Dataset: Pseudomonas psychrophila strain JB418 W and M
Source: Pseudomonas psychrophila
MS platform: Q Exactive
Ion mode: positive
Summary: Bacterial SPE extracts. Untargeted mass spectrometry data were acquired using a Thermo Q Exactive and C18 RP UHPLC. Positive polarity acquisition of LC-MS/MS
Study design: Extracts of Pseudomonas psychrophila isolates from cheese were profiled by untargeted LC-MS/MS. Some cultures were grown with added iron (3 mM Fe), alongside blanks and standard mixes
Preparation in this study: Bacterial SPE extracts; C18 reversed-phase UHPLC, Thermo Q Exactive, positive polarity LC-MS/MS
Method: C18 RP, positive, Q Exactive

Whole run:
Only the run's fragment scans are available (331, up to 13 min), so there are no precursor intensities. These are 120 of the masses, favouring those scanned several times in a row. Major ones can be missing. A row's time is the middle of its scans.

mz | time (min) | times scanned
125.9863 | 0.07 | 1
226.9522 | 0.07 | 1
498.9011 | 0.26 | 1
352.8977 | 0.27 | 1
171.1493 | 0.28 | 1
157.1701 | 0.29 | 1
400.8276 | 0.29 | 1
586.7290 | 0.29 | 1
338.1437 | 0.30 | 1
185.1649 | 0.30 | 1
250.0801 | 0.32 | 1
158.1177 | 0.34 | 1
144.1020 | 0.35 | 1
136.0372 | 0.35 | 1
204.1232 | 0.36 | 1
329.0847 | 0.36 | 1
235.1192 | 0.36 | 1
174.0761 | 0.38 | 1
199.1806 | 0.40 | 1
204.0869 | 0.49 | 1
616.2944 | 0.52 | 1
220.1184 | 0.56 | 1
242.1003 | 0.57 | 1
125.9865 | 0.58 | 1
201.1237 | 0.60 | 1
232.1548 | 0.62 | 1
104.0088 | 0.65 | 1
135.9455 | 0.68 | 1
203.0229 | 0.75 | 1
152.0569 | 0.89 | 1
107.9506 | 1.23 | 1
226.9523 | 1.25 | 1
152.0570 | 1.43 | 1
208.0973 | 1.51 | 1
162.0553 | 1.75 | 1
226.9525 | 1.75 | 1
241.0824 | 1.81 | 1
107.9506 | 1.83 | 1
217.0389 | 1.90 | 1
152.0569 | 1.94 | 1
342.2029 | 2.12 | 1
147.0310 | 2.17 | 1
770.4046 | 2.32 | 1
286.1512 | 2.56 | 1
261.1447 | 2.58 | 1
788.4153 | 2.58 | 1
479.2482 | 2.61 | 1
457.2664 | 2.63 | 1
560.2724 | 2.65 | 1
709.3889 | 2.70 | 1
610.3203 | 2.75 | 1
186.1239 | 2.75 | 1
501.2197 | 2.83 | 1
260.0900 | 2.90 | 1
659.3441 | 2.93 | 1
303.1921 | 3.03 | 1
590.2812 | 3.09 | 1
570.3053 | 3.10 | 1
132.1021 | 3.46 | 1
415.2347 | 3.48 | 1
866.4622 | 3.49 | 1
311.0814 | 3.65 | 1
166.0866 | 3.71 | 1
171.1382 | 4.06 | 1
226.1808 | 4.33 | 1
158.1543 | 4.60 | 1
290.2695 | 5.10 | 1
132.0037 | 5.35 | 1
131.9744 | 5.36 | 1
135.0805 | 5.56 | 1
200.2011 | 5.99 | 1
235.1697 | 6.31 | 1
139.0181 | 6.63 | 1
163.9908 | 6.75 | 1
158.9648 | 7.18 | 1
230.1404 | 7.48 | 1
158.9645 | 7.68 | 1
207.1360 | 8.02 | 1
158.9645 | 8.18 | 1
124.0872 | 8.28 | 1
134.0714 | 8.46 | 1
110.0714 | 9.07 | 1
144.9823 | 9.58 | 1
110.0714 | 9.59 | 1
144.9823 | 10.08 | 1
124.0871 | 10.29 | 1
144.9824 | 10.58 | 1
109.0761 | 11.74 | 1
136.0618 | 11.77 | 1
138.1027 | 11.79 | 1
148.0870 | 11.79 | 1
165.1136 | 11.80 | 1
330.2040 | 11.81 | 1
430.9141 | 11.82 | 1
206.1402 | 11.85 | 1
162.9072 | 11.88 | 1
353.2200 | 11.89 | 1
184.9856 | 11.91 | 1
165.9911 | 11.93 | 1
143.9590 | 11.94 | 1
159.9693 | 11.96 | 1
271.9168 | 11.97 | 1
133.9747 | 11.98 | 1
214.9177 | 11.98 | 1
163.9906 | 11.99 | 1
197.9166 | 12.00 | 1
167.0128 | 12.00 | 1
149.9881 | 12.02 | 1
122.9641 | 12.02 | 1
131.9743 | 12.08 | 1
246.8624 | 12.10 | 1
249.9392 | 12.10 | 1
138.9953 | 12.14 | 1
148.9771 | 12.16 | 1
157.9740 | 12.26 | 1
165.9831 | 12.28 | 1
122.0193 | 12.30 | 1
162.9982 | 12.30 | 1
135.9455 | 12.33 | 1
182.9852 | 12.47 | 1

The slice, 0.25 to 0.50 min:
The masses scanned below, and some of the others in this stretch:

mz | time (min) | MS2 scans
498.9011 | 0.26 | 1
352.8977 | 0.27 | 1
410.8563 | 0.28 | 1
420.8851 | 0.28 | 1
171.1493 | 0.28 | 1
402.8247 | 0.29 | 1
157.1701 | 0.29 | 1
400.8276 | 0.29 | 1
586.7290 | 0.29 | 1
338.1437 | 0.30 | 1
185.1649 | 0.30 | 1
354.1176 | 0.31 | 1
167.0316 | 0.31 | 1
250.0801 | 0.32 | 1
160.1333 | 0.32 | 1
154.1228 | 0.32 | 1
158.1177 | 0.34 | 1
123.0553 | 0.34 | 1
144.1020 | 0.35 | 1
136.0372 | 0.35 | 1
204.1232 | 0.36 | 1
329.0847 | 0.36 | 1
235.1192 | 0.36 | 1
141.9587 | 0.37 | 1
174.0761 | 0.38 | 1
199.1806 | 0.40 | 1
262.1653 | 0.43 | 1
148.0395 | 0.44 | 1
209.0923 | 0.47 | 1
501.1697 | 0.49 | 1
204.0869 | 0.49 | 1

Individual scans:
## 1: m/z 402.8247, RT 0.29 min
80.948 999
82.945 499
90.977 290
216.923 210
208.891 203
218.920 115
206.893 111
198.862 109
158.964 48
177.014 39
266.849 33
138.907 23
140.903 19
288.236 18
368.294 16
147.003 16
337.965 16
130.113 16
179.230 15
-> Reads as inorganic or metal-containing ion. (p = 0.80)

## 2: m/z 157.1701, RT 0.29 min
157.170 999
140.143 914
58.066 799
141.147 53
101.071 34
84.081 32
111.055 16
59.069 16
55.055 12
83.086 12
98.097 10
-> Losses: H3N (ammonia) to 140.143. Diagnostic: 84.081 tetrahydropyridinium (piperidine type). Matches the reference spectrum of 4-Amino-2,2,6,6-tetramethylpyridine. Formula C9H20N2, ion [M+H]+, structure CC1(C)CC(N)CC(C)(C)N1. Stereochemistry is not determined. (Organoheterocyclic compounds / Piperidines)

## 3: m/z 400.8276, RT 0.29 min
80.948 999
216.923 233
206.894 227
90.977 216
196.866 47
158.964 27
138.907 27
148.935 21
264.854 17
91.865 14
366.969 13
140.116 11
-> Reads as inorganic or metal-containing ion. (p = 0.80)

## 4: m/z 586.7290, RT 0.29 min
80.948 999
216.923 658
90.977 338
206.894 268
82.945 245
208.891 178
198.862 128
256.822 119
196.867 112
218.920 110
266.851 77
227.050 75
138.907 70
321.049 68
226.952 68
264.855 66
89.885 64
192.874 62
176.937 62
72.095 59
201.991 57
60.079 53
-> Reads as inorganic or metal-containing ion. (p = 0.80)

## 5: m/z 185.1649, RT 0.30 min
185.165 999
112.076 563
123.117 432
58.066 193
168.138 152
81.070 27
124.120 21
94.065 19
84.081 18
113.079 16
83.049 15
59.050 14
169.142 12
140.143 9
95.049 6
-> Assigned ions: 123.117 C9H15+, 112.076 C6H10NO+, 58.066 C3H8N+. The ion is C10H21N2O+. (p = 1.00)

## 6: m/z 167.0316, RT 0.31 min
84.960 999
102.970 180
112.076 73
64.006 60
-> Tentative composition C6H8NaO4+.

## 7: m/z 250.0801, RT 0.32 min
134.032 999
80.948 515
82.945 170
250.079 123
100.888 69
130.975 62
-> [M+Na]+ of C9H13N3O4; a weak lead is Deoxycytidine, N=c1ccn(C2CC(O)C(CO)O2)c(O)n1 or something close to it. (p = 0.51).
Possible structures for C9H13N3O4 [M+Na]+ (probability):
- Deoxycytidine, N=c1ccn(C2CC(O)C(CO)O2)c(O)n1 0.44
- not listed 0.56

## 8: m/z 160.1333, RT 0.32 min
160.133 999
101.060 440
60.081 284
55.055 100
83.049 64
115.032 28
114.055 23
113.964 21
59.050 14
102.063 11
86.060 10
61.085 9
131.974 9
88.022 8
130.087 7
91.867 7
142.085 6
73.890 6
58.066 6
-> The ion is C8H18NO2+. (p = 1.00)

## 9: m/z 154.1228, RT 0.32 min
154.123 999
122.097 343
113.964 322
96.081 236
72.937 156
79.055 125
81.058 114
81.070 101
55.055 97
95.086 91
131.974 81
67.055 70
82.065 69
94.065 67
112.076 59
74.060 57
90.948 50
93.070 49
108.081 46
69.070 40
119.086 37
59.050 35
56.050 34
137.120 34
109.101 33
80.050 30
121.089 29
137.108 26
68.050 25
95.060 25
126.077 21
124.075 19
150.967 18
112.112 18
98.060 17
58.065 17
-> Assigned ions: 122.097 C8H12N+, 96.081 C6H10N+. Likely formula C9H15NO ([M+H]+, ion C9H16NO+). (p = 0.91)

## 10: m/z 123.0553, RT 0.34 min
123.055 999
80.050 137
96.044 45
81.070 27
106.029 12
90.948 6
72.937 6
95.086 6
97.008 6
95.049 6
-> Best structure, with high confidence: Nicotinamide, NC(=O)c1cccnc1 (C6H6N2O, [M+H]+). (p = 0.92). Likely class: Pyridines and derivatives.
Possible structures for C6H6N2O [M+H]+ (probability):
- Nicotinamide, NC(=O)c1cccnc1 0.92
- not listed 0.08

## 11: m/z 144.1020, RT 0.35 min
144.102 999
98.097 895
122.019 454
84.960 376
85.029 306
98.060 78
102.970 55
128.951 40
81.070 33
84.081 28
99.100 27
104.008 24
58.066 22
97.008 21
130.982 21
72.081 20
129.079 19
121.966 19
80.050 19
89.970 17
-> Peaks explained: 98.097 C6H12N+, 98.060 C5H8NO+, 85.029 C4H5O2+. The ion is C7H14NO2+. (p = 1.00) Likely class: Carboxylic acids and derivatives.

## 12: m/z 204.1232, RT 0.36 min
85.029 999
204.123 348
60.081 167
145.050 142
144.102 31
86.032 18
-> Peaks explained: 85.029 C4H5O2+, 60.081 C3H10N+. The ion is C9H18NO4+. (p = 1.00) Likely class: Carboxylic acids and derivatives.

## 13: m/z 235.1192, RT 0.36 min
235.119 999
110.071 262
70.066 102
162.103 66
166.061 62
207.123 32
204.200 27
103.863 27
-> C11H14N4O2, seen as [M+H]+. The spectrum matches Cyclo(his-pro), O=C1NC(Cc2cnc[nH]2)C(=O)N2CCCC12 (MSI level 2). Belongs to Carboxylic acids and derivatives.

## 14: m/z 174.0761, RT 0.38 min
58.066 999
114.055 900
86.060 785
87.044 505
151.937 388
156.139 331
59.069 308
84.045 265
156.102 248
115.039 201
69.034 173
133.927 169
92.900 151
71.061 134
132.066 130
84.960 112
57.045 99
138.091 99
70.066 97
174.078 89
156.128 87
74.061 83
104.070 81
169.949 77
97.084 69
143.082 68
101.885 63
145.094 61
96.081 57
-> Assigned ions: 114.055 C5H8NO2+, 87.044 C4H7O2+, 86.060 C4H8NO+, 58.066 C3H8N+. The ion is C7H12NO4+. (p = 1.00)

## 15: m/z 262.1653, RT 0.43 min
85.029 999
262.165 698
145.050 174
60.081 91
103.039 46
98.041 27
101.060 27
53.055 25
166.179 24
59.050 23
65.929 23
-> acylcarnitine; CAR 5:0;O; C12H23NO5; [M+H]+.

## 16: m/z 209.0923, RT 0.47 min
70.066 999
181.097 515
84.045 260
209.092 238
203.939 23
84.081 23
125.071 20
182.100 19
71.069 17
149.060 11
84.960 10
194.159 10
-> Fragment formulas: 181.097 C9H13N2O2+, 70.066 C4H8N+. The ion is C10H13N2O3+. (p = 1.00). Likely class: Carboxylic acids and derivatives.
Possible structures (probability):
- 1,7-diazatricyclo[7.3.0.03,7]dodecane-2,6,8-trione, O=C1C2CCC(=O)N2C(=O)C2CCCN12 as [M+H]+ 0.21
- Cyclo(Pro-Glu), O=C(O)CCC1NC(=O)C2CCCN2C1=O as [M+H-H2O]+ 0.10
- PyroGlu-Pro, O=C1CCC(C(=O)N2CCCC2C(=O)O)N1 as [M+H-H2O]+ 0.06
- not listed 0.63

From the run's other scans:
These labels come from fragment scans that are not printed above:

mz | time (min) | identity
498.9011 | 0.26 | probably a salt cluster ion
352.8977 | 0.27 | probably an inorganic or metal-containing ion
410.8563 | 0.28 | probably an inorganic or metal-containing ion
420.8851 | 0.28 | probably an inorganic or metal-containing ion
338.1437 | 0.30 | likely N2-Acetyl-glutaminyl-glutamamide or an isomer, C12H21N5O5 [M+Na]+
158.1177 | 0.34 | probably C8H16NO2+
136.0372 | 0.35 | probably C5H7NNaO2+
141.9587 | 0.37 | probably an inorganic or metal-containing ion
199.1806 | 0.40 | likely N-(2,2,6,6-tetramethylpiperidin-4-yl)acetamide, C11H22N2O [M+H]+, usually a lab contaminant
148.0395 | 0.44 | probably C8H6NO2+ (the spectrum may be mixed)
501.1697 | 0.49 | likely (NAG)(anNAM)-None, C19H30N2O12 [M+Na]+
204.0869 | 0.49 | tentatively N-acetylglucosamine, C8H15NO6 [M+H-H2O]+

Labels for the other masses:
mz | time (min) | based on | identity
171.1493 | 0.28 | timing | probably [M+NH4]+ of the molecule that gives 154.1228 (C9H15NO)
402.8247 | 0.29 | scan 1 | probably an inorganic or metal-containing ion
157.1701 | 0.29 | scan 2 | putatively 4-Amino-2,2,6,6-tetramethylpyridine, C9H20N2 [M+H]+, usually a lab contaminant
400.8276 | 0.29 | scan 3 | probably an inorganic or metal-containing ion
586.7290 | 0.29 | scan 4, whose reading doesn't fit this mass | no label
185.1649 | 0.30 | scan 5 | C10H21N2O+
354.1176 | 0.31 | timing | probably [M+K]+ of the molecule that gives 338.1437 (likely N2-Acetyl-glutaminyl-glutamamide or an isomer)
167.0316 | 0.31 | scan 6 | tentatively C6H8NaO4+
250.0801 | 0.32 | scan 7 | tentatively Deoxycytidine or an isomer, C9H13N3O4 [M+Na]+
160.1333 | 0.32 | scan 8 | C8H18NO2+
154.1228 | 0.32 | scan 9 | probably C9H15NO [M+H]+
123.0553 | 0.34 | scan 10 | Nicotinamide, C6H6N2O [M+H]+
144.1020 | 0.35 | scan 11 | C7H14NO2+
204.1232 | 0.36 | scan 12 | C9H18NO4+
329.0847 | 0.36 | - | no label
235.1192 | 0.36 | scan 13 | putatively Cyclo(his-pro), C11H14N4O2 [M+H]+
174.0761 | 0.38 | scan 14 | C7H12NO4+
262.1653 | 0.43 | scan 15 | CAR 5:0;O, C12H23NO5 [M+H]+
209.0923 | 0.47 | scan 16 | C10H13N2O3+

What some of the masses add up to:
- At 0.30 min, 2 masses probably come from one molecule, likely N2-Acetyl-glutaminyl-glutamamide or an isomer (C12H21N5O5): 338.1437 [M+Na]+ and 354.1176 [M+K]+.
- At 0.32 min, 2 masses probably come from one molecule, C9H15NO: 154.1228 [M+H]+ and 171.1493 [M+NH4]+.